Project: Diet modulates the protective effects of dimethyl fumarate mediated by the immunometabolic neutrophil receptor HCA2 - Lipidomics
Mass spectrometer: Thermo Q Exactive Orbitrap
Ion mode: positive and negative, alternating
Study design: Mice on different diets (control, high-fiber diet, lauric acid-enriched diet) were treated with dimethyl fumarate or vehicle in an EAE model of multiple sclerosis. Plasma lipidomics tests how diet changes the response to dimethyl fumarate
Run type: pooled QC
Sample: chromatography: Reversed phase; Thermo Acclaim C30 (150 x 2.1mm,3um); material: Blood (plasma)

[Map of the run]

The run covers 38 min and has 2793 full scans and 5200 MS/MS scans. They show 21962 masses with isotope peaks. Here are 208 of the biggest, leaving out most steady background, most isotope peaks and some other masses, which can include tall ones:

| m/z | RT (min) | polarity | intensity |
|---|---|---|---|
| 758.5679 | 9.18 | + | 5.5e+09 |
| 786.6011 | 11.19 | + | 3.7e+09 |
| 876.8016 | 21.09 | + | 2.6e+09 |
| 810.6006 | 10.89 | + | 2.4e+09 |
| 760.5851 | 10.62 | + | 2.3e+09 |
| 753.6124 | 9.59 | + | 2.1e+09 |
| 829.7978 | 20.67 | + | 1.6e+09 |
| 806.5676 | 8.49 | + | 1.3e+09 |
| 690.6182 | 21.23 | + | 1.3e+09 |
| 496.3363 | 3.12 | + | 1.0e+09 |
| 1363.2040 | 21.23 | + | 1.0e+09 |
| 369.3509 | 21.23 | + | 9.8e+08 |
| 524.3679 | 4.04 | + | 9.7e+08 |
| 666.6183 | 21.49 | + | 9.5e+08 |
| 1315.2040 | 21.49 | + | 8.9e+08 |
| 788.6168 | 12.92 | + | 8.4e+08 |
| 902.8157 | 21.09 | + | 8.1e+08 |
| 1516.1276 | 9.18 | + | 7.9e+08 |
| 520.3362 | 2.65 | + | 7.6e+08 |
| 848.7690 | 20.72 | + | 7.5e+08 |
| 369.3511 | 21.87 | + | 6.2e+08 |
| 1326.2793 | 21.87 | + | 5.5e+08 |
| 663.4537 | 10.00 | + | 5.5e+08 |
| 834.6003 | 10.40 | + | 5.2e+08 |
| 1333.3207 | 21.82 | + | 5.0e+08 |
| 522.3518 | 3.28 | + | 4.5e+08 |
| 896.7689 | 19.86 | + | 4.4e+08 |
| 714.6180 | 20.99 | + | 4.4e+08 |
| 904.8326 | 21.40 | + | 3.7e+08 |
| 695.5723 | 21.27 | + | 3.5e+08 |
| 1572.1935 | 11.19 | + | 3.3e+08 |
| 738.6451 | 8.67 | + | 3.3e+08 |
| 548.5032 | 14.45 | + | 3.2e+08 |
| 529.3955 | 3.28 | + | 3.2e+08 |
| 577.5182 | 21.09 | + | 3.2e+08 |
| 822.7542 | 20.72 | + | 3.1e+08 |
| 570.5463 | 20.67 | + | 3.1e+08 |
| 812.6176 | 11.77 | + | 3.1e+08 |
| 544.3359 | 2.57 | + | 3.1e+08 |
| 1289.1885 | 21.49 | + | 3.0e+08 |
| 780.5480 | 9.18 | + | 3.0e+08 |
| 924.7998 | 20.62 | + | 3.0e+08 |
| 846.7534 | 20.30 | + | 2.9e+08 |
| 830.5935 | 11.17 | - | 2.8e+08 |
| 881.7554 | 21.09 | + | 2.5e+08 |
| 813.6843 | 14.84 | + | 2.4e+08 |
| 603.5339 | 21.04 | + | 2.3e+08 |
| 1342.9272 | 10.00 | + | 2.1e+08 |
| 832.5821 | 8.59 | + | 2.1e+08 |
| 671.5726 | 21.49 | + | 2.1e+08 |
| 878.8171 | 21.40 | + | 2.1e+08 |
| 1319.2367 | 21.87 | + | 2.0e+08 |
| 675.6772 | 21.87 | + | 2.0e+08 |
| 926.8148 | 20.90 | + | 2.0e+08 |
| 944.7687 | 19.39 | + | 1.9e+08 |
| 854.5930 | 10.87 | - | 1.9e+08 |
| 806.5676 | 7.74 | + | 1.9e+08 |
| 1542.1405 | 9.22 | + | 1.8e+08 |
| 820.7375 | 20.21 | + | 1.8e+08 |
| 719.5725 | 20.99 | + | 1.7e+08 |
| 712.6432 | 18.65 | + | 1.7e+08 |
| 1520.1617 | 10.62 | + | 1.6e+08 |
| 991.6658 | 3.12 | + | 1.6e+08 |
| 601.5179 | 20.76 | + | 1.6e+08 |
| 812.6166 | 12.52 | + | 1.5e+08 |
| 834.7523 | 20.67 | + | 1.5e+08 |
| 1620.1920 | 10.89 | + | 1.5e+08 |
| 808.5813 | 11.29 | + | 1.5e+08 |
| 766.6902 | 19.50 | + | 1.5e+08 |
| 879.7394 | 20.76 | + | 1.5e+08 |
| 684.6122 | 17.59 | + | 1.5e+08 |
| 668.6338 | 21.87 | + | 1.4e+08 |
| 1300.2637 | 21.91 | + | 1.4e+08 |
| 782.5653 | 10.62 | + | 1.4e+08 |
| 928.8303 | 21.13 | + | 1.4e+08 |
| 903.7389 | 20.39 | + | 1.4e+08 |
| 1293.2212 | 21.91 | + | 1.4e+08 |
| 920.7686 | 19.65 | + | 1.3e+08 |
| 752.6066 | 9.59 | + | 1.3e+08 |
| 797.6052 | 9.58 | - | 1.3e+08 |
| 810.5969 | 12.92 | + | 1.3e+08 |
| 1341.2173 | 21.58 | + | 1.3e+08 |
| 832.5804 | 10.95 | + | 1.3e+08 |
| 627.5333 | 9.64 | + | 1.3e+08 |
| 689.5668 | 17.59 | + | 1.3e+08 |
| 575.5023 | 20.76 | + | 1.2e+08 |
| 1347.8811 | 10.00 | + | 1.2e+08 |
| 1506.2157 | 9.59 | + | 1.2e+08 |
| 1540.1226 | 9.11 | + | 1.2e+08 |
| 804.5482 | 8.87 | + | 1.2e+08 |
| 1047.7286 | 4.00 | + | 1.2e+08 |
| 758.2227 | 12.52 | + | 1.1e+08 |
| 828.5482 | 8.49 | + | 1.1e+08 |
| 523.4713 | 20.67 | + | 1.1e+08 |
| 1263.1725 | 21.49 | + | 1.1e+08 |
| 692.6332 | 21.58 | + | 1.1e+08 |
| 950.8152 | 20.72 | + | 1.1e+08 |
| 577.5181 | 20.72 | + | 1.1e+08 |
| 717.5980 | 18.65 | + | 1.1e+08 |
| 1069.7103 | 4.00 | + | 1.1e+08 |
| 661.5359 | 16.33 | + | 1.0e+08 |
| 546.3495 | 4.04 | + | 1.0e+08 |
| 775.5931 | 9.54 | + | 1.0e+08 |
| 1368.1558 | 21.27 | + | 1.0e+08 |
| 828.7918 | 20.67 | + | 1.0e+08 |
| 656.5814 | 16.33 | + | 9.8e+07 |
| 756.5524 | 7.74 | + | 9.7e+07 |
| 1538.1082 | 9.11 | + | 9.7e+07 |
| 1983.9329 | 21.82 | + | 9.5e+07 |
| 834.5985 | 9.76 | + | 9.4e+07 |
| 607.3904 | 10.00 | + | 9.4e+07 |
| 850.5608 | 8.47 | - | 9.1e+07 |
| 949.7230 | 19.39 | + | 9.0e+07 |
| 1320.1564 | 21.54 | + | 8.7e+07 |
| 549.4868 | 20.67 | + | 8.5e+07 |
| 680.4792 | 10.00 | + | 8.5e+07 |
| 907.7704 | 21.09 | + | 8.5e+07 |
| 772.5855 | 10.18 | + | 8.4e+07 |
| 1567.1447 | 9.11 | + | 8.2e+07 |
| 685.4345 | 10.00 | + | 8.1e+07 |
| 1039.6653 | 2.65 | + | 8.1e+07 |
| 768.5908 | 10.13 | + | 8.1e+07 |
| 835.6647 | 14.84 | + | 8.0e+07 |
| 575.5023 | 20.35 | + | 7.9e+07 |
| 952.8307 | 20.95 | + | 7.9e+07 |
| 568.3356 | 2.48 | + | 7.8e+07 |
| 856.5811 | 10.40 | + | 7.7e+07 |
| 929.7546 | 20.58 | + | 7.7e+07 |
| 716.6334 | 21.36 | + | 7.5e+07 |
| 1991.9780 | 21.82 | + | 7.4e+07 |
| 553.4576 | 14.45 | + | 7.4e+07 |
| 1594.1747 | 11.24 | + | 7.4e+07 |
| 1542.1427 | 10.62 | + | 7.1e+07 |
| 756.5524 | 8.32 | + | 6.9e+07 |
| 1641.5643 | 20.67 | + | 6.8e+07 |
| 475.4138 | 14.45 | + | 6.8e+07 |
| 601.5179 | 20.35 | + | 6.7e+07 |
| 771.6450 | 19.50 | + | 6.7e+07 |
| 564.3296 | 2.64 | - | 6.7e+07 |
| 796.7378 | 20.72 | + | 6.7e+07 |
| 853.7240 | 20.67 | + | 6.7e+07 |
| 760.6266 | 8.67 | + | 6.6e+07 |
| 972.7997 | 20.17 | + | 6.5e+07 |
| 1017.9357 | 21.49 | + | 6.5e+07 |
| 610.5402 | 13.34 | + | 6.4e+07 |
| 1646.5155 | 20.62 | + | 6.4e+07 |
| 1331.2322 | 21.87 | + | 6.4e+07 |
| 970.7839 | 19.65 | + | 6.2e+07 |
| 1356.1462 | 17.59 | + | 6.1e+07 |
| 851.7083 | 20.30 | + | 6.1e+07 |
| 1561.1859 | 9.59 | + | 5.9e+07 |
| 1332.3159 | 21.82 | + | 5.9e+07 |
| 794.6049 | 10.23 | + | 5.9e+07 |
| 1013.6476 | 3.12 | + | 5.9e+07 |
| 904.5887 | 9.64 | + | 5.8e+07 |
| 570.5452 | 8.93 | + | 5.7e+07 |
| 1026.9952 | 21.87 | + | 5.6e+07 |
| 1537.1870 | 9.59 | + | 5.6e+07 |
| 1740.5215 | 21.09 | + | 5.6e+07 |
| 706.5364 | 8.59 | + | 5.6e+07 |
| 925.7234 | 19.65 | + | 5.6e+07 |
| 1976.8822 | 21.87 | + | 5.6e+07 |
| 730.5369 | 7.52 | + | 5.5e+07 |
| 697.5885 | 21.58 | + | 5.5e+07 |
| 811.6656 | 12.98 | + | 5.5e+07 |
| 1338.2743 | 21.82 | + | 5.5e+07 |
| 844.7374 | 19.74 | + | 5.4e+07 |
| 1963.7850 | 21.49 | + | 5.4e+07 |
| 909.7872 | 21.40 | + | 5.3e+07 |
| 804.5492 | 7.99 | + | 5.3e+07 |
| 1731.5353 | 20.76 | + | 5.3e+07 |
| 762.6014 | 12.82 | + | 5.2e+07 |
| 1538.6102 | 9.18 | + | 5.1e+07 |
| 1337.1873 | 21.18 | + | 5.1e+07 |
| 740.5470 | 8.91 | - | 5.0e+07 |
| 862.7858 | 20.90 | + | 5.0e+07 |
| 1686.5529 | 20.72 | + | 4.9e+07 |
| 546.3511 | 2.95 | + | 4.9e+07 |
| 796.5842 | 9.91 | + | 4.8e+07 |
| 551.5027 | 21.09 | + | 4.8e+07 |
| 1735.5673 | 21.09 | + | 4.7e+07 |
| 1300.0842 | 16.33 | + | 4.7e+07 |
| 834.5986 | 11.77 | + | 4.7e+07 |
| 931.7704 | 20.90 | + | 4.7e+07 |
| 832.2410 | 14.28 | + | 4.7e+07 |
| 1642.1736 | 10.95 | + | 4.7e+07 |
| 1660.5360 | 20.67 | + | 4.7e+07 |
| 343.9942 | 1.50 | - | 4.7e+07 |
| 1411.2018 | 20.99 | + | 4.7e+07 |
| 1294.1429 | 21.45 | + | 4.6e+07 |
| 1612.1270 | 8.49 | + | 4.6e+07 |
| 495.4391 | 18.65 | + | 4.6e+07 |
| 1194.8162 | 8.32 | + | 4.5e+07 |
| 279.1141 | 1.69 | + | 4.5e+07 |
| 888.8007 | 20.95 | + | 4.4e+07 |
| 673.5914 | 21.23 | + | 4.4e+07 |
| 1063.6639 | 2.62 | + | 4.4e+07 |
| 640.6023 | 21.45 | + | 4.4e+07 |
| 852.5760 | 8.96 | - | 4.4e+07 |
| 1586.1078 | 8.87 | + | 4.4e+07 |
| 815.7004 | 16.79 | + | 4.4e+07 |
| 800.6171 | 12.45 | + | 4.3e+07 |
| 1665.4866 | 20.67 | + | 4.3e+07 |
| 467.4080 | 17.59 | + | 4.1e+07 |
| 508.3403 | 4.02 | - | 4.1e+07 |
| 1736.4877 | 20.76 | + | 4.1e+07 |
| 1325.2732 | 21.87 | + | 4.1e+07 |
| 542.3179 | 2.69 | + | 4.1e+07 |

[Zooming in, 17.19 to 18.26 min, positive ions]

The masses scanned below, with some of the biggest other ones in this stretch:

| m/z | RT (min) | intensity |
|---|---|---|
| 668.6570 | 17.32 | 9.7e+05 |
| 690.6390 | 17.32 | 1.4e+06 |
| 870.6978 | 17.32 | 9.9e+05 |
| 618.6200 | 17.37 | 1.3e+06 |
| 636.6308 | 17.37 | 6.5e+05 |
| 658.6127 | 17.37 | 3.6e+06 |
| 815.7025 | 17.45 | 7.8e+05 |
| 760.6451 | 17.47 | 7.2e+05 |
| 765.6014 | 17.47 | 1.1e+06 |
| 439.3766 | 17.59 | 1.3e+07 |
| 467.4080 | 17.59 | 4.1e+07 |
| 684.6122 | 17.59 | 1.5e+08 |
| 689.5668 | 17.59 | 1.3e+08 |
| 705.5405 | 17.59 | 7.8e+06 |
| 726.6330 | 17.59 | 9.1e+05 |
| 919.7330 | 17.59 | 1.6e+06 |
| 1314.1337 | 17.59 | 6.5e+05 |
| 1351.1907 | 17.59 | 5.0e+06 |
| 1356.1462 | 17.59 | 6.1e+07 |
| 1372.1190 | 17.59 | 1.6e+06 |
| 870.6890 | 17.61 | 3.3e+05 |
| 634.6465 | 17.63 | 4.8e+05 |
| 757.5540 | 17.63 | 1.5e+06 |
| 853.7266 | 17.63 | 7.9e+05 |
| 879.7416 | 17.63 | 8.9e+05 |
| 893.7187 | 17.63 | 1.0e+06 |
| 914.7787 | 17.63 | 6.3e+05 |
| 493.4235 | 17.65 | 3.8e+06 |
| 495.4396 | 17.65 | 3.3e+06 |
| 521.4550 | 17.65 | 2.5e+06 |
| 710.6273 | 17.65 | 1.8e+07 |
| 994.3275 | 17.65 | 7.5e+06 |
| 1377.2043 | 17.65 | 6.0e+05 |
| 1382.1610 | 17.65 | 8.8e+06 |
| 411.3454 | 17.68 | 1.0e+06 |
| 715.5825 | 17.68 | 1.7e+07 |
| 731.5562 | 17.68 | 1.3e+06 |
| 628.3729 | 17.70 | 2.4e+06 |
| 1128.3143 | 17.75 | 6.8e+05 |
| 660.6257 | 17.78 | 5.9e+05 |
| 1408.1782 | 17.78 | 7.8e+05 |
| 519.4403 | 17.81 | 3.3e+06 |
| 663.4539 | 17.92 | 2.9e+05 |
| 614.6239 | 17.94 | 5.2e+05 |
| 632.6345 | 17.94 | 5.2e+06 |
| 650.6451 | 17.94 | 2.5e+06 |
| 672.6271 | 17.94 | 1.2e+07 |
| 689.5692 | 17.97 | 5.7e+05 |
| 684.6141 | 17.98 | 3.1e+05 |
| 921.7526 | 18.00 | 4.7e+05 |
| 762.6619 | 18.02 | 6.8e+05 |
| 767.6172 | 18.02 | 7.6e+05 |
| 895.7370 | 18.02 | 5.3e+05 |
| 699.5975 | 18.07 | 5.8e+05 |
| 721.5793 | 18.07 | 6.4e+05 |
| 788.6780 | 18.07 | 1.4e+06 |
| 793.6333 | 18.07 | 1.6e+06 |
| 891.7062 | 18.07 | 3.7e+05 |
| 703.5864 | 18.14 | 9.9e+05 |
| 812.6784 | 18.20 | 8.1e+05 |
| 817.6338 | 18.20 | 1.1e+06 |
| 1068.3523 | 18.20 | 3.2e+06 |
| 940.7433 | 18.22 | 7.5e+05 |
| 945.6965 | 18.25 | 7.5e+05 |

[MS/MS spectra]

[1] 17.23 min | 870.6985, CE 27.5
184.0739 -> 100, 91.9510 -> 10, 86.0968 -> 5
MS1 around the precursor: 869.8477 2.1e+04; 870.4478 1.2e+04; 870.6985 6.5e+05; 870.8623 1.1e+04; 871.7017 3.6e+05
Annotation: phosphatidylcholine; PC 42:2; C50H96NO8P; [M+H]+. Sum composition; the individual chains are not resolved.
Peak formulas, by exact mass: 86.0968 = C5H12N+; 184.0739 = C5H15NO4P+

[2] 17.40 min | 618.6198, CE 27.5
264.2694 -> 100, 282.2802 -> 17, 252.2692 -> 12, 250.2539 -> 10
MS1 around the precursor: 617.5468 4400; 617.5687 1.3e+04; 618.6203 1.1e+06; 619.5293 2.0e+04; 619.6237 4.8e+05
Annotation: [M+H-H2O]+ of Cer 18:1;O2/23:0, C41H81NO3 (rule-based lipid annotation). Double-bond positions are not determined.
Peak formulas, by exact mass: 250.2539 = C17H32N+; 252.2692 = C17H34N+; 264.2694 = C18H34N+; 282.2802 = C18H36NO+

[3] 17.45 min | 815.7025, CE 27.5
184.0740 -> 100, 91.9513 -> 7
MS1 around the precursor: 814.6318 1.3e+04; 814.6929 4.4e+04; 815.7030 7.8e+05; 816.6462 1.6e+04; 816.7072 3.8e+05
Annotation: Level 3: SM 42:1;O2 | C47H95N2O6P | [M+H]+.
Peak formulas, by exact mass: 184.0740 = C5H15NO4P+

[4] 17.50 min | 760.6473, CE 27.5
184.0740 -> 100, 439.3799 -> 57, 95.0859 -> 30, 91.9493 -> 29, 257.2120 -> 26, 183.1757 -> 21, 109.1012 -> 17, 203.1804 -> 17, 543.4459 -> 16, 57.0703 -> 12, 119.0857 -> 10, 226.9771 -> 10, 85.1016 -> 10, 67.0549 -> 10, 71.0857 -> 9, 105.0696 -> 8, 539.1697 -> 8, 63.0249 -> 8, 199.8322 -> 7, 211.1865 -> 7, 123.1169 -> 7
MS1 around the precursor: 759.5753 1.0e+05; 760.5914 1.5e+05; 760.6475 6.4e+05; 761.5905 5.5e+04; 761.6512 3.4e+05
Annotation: triacylglycerol; TG 44:4; C47H82O6; [M+NH4]+. Sum composition; the individual chains are not resolved.
Peak formulas, by exact mass: 57.0703 = C4H9+; 67.0549 = C5H7+; 71.0857 = C5H11+; 85.1016 = C6H13+; 95.0859 = C7H11+; 105.0696 = C8H9+; 109.1012 = C8H13+; 119.0857 = C9H11+; 123.1169 = C9H15+; 183.1757 = C12H23O+; 203.1804 = C15H23+; 257.2120 = C15H29O3+; 439.3799 = C27H51O4+; 543.4459 = C35H59O4+

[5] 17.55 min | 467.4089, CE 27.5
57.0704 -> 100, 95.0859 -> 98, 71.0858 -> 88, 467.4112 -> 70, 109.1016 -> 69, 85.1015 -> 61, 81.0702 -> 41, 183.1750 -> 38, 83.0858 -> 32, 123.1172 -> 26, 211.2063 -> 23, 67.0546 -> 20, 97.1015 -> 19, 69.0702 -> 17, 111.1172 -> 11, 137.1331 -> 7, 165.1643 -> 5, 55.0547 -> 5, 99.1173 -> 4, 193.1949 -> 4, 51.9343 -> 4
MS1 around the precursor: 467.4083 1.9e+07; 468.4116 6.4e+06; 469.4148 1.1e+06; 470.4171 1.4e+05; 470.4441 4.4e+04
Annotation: Best ion formula, uncertain: C29H55O4+.
Peak formulas, by exact mass: 55.0547 = C4H7+; 57.0704 = C4H9+; 67.0546 = C5H7+; 69.0702 = C5H9+; 71.0858 = C5H11+; 81.0702 = C6H9+; 83.0858 = C6H11+; 85.1015 = C6H13+; 95.0859 = C7H11+; 97.1015 = C7H13+; 99.1173 = C7H15+; 109.1016 = C8H13+; 111.1172 = C8H15+; 123.1172 = C9H15+; 137.1331 = C10H17+; 165.1643 = C12H21+; 183.1750 = C12H23O+; 211.2063 = C14H27O+; 467.4112 = precursor

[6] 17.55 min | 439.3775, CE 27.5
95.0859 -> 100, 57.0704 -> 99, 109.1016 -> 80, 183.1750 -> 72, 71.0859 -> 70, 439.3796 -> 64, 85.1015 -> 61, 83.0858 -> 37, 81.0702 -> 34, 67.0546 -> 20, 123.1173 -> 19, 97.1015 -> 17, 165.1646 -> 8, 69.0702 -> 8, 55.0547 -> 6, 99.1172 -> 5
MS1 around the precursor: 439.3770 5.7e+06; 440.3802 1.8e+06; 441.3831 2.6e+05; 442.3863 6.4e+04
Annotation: The ion is C27H51O4+. Likely class: Glycerolipids.
Peak formulas, by exact mass: 55.0547 = C4H7+; 57.0704 = C4H9+; 67.0546 = C5H7+; 69.0702 = C5H9+; 71.0859 = C5H11+; 81.0702 = C6H9+; 83.0858 = C6H11+; 85.1015 = C6H13+; 95.0859 = C7H11+; 97.1015 = C7H13+; 99.1172 = C7H15+; 109.1016 = C8H13+; 123.1173 = C9H15+; 165.1646 = C12H21+; 183.1750 = C12H23O+; 439.3796 = precursor

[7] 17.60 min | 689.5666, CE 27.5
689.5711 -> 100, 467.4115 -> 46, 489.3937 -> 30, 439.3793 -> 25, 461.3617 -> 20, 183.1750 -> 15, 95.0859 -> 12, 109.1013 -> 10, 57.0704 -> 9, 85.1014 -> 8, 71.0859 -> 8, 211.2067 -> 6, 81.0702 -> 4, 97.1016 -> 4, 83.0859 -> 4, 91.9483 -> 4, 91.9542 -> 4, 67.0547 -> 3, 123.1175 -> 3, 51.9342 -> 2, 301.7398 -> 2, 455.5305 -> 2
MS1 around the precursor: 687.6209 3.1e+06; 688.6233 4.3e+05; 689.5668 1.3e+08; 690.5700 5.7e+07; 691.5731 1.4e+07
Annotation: Best ion formula, uncertain: C41H78NaO6+.
Peak formulas, by exact mass: 57.0704 = C4H9+; 67.0547 = C5H7+; 71.0859 = C5H11+; 81.0702 = C6H9+; 83.0859 = C6H11+; 85.1014 = C6H13+; 95.0859 = C7H11+; 97.1016 = C7H13+; 109.1013 = C8H13+; 123.1175 = C9H15+; 183.1750 = C12H23O+; 211.2067 = C14H27O+; 461.3617 = C27H50NaO4+; 489.3937 = C29H54NaO4+; 689.5711 = precursor

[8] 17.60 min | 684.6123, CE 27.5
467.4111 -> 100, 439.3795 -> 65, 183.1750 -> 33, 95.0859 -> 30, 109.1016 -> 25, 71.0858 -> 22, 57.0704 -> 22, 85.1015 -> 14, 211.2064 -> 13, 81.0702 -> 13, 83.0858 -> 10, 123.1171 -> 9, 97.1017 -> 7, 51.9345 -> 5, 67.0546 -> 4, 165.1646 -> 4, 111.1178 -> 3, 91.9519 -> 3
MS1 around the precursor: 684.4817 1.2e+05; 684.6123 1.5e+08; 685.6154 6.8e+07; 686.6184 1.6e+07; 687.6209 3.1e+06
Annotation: Comes out with scan 7, and together they fit one molecule, C41H78O6, as [M+Na]+ there and [M+NH4]+ here. Level 3: TG 38:0 | C41H78O6 | [M+NH4]+. Only the total of carbons and double bonds is known.
Peak formulas, by exact mass: 57.0704 = C4H9+; 67.0546 = C5H7+; 71.0858 = C5H11+; 81.0702 = C6H9+; 83.0858 = C6H11+; 85.1015 = C6H13+; 95.0859 = C7H11+; 97.1017 = C7H13+; 109.1016 = C8H13+; 123.1171 = C9H15+; 183.1750 = C12H23O+; 211.2064 = C14H27O+; 439.3795 = C27H51O4+; 467.4111 = C29H55O4+

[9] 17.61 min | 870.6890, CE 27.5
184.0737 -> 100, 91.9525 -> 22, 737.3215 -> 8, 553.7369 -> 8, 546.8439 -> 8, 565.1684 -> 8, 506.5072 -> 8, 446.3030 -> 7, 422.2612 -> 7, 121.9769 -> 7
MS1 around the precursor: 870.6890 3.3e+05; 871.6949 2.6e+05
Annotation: Fragments are those of a phosphatidylcholine. Mass fits PC 42:2, C50H96NO8P, as [M+H]+. Only the total of carbons and double bonds is known.
Peak formulas, by exact mass: 184.0737 = C5H15NO4P+; 446.3030 = C23H45NO5P+

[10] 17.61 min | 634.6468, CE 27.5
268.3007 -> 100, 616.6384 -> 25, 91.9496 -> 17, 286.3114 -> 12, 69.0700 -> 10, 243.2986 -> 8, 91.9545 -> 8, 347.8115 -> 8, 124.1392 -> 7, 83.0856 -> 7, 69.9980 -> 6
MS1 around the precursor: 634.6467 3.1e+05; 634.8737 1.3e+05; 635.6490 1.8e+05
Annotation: Ion C42H84NO2+, likely [M+H]+ of C42H83NO2; structure open.
Peak formulas, by exact mass: 69.0700 = C5H9+; 83.0856 = C6H11+; 268.3007 = C18H38N+; 286.3114 = C18H40NO+; 616.6384 = C42H82NO+ (loss of H2O)

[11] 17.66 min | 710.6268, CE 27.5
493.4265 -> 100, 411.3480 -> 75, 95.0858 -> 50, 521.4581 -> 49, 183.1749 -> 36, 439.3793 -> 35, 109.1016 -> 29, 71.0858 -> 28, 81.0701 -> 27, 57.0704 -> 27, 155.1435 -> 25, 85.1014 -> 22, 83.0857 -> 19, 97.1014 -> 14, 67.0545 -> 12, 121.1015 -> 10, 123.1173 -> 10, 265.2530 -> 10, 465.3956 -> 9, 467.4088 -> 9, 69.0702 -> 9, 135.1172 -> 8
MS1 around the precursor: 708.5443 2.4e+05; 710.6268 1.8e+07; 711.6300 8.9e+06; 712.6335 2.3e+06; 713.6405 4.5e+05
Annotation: [M+NH4]+ of TG 40:1, C43H80O6 (rule-based lipid annotation). Sum composition; the individual chains are not resolved.
Peak formulas, by exact mass: 57.0704 = C4H9+; 67.0545 = C5H7+; 69.0702 = C5H9+; 71.0858 = C5H11+; 81.0701 = C6H9+; 83.0857 = C6H11+; 85.1014 = C6H13+; 95.0858 = C7H11+; 97.1014 = C7H13+; 109.1016 = C8H13+; 121.1015 = C9H13+; 123.1173 = C9H15+; 135.1172 = C10H15+; 155.1435 = C10H19O+; 183.1749 = C12H23O+; 265.2530 = C18H33O+; 411.3480 = C25H47O4+; 439.3793 = C27H51O4+; 465.3956 = C29H53O4+; 467.4088 = C29H55O4+; 493.4265 = C31H57O4+; 521.4581 = C33H61O4+ (loss of C10H23NO2)

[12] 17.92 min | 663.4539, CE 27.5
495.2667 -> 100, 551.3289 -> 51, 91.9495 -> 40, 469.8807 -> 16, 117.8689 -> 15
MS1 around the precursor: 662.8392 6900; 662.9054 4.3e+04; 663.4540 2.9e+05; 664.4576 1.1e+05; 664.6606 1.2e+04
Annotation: [M+H]+ of C42H63O4P, probably Tris(2,4-di-tert-butylphenyl)phosphate, CC(C)(C)c1ccc(OP(=O)(Oc2ccc(C(C)(C)C)cc2C(C)(C)C)Oc2ccc(C(C)(C)C)cc2C(C)(C)C)c(C(C)(C)C)c1. Likely class: Organic phosphoric acids and derivatives.
Peak formulas, by exact mass: 495.2667 = C30H40O4P+ (loss of C12H24); 551.3289 = C34H48O4P+ (loss of C8H16)
Structure candidates for C42H63O4P [M+H]+, most likely first: Tris(2,4-di-tert-butylphenyl)phosphate, CC(C)(C)c1ccc(OP(=O)(Oc2ccc(C(C)(C)C)cc2C(C)(C)C)Oc2ccc(C(C)(C)C)cc2C(C)(C)C)c(C(C)(C)C)c1 0.77; other 0.23

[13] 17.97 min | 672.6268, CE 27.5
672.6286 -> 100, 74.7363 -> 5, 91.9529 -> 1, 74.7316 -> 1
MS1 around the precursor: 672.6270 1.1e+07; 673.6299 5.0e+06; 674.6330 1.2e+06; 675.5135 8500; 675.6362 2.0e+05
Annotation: The ion is C42H83NNaO3+. Another ion of the same compound would help confirm this.

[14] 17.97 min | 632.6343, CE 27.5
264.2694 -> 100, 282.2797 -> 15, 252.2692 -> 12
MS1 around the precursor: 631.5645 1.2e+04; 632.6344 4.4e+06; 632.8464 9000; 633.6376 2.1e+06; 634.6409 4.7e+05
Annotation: [M+H-H2O]+ of Cer 18:1;O2/24:0, C42H83NO3 (rule-based lipid annotation). Double-bond positions are not determined.
Peak formulas, by exact mass: 252.2692 = C17H34N+; 264.2694 = C18H34N+; 282.2797 = C18H36NO+

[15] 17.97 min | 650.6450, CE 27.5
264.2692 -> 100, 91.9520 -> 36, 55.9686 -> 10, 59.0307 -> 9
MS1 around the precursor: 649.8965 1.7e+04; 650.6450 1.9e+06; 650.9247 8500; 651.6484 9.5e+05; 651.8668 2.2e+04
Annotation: Tentatively the lipid Cer 42:1;O2 (C42H83NO3, [M+H]+).
Peak formulas, by exact mass: 264.2692 = C18H34N+

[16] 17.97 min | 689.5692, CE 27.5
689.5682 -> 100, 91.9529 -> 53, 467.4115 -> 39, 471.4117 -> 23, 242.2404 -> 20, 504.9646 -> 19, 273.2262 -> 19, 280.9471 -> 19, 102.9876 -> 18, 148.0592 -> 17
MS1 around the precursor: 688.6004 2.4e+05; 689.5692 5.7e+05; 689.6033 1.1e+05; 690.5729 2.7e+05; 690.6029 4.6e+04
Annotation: The ion is C41H78NaO6+. A better scan would help confirm this. Much of the strong signal is not assigned to this ion.

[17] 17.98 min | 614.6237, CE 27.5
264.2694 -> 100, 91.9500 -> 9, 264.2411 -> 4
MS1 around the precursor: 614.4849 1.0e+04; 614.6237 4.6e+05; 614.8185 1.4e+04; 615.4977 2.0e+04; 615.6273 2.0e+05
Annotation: Ion C42H80NO+, likely [M+H-2H2O]+ of C42H83NO3; structure open. A better scan would help confirm this.
Peak formulas, by exact mass: 264.2694 = C18H34N+

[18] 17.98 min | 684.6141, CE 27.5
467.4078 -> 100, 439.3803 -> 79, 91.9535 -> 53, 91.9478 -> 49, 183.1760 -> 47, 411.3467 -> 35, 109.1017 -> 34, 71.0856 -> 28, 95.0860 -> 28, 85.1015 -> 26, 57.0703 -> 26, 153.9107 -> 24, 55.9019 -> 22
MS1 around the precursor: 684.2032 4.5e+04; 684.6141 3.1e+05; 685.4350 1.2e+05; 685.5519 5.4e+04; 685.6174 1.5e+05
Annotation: Lipid: TG 38:0 (C41H78O6, [M+NH4]+). Only the total of carbons and double bonds is known.
Peak formulas, by exact mass: 57.0703 = C4H9+; 71.0856 = C5H11+; 85.1015 = C6H13+; 95.0860 = C7H11+; 109.1017 = C8H13+; 183.1760 = C12H23O+; 411.3467 = C25H47O4+; 439.3803 = C27H51O4+; 467.4078 = C29H55O4+

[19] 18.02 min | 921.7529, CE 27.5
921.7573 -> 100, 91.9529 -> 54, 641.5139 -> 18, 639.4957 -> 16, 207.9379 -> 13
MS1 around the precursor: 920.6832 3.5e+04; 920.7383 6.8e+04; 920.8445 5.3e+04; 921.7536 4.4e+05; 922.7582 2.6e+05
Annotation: The ion is C57H102NaO7+. A better scan would help confirm this.

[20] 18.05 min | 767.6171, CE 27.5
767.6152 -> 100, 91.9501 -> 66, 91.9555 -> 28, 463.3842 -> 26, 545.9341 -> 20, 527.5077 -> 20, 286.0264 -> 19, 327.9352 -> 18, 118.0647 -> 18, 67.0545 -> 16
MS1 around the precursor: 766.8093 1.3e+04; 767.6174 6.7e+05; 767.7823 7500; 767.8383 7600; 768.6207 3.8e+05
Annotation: The ion is C47H84NaO6+. Another ion of the same compound would help confirm this. Much of the strong signal is not assigned to this ion.

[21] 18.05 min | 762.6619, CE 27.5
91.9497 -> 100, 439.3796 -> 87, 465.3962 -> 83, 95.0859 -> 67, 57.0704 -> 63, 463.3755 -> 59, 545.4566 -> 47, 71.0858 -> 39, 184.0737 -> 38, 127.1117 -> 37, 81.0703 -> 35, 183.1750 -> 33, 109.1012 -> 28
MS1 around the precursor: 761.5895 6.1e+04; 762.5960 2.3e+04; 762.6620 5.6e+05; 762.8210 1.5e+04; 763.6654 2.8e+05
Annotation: Level 3: TG 44:3 | C47H84O6 | [M+NH4]+. Only the total of carbons and double bonds is known.
Peak formulas, by exact mass: 57.0704 = C4H9+; 71.0858 = C5H11+; 81.0703 = C6H9+; 95.0859 = C7H11+; 109.1012 = C8H13+; 127.1117 = C8H15O+; 183.1750 = C12H23O+; 439.3796 = C27H51O4+; 465.3962 = C29H53O4+; 545.4566 = C35H61O4+

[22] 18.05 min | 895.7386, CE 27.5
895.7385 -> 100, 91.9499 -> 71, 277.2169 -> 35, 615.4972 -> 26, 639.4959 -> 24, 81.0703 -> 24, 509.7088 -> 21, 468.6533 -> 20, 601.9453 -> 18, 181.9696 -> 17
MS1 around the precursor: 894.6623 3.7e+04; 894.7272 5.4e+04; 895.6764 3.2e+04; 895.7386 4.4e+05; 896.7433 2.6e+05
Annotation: Best ion formula, uncertain: C55H100NaO7+. A better scan would help confirm this.

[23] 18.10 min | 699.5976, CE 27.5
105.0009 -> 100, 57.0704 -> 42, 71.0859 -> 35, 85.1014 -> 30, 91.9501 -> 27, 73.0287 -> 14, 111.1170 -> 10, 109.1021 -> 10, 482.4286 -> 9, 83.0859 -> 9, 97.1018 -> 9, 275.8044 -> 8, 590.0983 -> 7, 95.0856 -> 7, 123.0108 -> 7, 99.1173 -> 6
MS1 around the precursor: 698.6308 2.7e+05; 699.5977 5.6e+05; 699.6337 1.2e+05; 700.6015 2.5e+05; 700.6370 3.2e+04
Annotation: Best ion formula, uncertain: C42H83O5S+.
Peak formulas, by exact mass: 57.0704 = C4H9+; 71.0859 = C5H11+; 73.0287 = C3H5O2+; 83.0859 = C6H11+; 85.1014 = C6H13+; 95.0856 = C7H11+; 97.1018 = C7H13+; 99.1173 = C7H15+; 105.0009 = C3H5O2S+; 109.1021 = C8H13+; 111.1170 = C8H15+; 123.0108 = C3H7O3S+
Structure candidates for C42H82O5S [M+H]+, most likely first: octadecyl 3-(3-octadecoxy-3-oxopropyl)sulfinylpropanoate, CCCCCCCCCCCCCCCCCCOC(=O)CCS(=O)CCC(=O)OCCCCCCCCCCCCCCCCCC 0.26; other 0.74

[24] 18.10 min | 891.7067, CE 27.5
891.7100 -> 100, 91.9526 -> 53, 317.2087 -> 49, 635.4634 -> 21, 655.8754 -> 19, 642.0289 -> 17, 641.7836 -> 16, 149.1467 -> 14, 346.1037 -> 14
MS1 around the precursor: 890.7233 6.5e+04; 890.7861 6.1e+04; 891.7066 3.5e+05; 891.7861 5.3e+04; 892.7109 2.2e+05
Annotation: The ion is C55H96NaO7+. A better scan would help confirm this.

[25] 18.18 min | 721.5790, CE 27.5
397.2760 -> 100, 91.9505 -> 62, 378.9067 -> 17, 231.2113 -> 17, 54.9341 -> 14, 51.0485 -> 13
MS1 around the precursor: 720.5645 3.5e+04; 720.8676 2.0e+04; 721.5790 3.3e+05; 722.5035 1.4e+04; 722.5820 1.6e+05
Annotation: Ion C42H82NaO5S+, likely [M+Na]+ of C42H82O5S; structure open. Another ion of the same compound would help confirm this.
Peak formulas, by exact mass: 231.2113 = C17H27+

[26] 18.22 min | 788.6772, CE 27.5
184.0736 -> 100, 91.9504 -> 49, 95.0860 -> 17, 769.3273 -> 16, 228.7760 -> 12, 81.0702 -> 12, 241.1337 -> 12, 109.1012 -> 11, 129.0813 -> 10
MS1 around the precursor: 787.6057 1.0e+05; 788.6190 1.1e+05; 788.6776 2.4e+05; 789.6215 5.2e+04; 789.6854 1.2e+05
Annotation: Not annotated.

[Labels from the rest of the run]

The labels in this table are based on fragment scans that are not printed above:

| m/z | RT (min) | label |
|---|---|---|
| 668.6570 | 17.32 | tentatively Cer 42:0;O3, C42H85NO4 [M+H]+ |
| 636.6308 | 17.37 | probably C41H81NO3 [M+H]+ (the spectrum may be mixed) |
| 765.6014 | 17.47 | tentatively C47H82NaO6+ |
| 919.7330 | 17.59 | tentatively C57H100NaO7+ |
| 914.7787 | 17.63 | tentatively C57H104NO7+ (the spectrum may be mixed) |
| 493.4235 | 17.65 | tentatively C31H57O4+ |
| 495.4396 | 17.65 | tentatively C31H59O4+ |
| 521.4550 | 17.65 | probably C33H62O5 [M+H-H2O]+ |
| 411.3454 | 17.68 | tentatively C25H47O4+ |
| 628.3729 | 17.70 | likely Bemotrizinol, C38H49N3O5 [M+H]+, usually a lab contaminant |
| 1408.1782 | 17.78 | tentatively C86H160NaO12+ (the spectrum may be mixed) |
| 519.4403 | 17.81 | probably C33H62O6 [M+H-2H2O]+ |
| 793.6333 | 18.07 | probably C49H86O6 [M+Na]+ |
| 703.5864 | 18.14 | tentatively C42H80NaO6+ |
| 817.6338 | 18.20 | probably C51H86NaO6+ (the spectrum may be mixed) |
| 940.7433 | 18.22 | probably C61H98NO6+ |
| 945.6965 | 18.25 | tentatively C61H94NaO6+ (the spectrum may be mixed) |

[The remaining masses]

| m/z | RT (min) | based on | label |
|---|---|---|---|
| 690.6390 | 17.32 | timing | probably [M+Na]+ of the molecule that gives 668.6570 (tentatively Cer 42:0;O3) |
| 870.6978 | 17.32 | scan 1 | PC 42:2, C50H96NO8P [M+H]+ |
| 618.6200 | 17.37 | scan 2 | Cer 18:1;O2/23:0, C41H81NO3 [M+H-H2O]+ |
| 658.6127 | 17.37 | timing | probably [M+Na]+ of the molecule that gives 636.6308 (C41H81NO3) |
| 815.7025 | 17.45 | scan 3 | SM 42:1;O2, C47H95N2O6P [M+H]+ |
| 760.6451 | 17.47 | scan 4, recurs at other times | TG 44:4, C47H82O6 [M+NH4]+ (perhaps background, or a peak's tail) |
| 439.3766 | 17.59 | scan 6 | C27H51O4+ |
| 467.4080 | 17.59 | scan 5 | tentatively C29H55O4+ |
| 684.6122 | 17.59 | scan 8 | TG 38:0, C41H78O6 [M+NH4]+ |
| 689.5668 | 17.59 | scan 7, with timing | probably [M+Na]+ of the molecule that gives 684.6122 (TG 38:0) |
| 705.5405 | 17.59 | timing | probably [M+K]+ of the molecule that gives 684.6122 (TG 38:0) |
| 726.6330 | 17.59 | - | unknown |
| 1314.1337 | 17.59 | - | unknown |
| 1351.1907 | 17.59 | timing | probably [2M+NH4]+ of the molecule that gives 684.6122 (TG 38:0) |
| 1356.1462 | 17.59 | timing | probably [2M+Na]+ of the molecule that gives 684.6122 (TG 38:0) |
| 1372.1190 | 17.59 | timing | probably [2M+K]+ of the molecule that gives 684.6122 (TG 38:0) |
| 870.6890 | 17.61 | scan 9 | PC 42:2, C50H96NO8P [M+H]+ |
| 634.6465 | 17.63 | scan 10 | probably C42H83NO2 [M+H]+ |
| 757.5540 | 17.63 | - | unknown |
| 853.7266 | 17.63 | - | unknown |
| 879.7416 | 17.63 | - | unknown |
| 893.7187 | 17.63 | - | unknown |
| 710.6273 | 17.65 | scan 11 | TG 40:1, C43H80O6 [M+NH4]+ |
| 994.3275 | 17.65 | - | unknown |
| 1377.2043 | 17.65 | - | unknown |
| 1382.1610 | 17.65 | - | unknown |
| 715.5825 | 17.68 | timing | probably [M+Na]+ of the molecule that gives 710.6273 (TG 40:1) |
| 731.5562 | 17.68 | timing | probably [M+K]+ of the molecule that gives 710.6273 (TG 40:1) |
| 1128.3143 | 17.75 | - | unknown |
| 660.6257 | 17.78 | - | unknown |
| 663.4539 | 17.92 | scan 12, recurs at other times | likely Tris(2,4-di-tert-butylphenyl)phosphate, C42H63O4P [M+H]+, usually a lab contaminant (perhaps background, or a peak's tail) |
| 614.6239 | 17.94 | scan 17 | probably C42H83NO3 [M+H-2H2O]+ |
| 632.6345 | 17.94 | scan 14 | Cer 18:1;O2/24:0, C42H83NO3 [M+H-H2O]+ |
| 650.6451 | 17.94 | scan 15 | tentatively Cer 42:1;O2, C42H83NO3 [M+H]+ |
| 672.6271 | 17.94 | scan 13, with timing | probably [M+Na]+ of the molecule that gives 650.6451 (tentatively Cer 42:1;O2) |
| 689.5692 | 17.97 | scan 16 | probably C41H78NaO6+ (the spectrum may be mixed) |
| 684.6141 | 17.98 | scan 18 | TG 38:0, C41H78O6 [M+NH4]+ |
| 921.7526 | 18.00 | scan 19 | probably C57H102NaO7+ |
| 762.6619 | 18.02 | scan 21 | TG 44:3, C47H84O6 [M+NH4]+ |
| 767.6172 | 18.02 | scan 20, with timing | probably [M+Na]+ of the molecule that gives 762.6619 (TG 44:3) |
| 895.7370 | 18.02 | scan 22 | tentatively C55H100NaO7+ |
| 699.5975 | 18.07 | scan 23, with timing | probably [M+H]+ of the molecule that gives 721.5793 (C42H82O5S) |
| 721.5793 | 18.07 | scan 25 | probably C42H82O5S [M+Na]+ |
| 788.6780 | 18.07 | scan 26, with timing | probably [M+NH4]+ of the molecule that gives 793.6333 (C49H86O6) |
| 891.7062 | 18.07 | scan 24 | probably C55H96NaO7+ |
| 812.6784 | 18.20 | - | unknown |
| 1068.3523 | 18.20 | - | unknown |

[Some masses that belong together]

- At 17.32 min, 2 masses probably come from one molecule, tentatively Cer 42:0;O3 (C42H85NO4): 668.6570 [M+H]+ and 690.6390 [M+Na]+.
- At 17.37 min, 2 masses probably come from one molecule, C41H81NO3: 636.6308 [M+H]+ and 658.6127 [M+Na]+.
- At 17.59 min, 6 masses probably come from one molecule, TG 38:0 (C41H78O6): 684.6122 [M+NH4]+, 689.5668 [M+Na]+, 705.5405 [M+K]+, 1356.1462 [2M+Na]+, 1351.1907 [2M+NH4]+ and 1372.1190 [2M+K]+.
- At 17.65 min, 3 masses probably come from one molecule, TG 40:1 (C43H80O6): 710.6273 [M+NH4]+, 715.5825 [M+Na]+ and 731.5562 [M+K]+.
- At 17.94 min, 2 masses probably come from one molecule, tentatively Cer 42:1;O2 (C42H83NO3): 650.6451 [M+H]+ and 672.6271 [M+Na]+.
- At 18.02 min, 2 masses probably come from one molecule, TG 44:3 (C47H84O6): 762.6619 [M+NH4]+ and 767.6172 [M+Na]+.
- At 18.07 min, 2 masses probably come from one molecule, C42H82O5S: 721.5793 [M+Na]+ and 699.5975 [M+H]+.
- At 18.07 min, 2 masses probably come from one molecule, C49H86O6: 793.6333 [M+Na]+ and 788.6780 [M+NH4]+.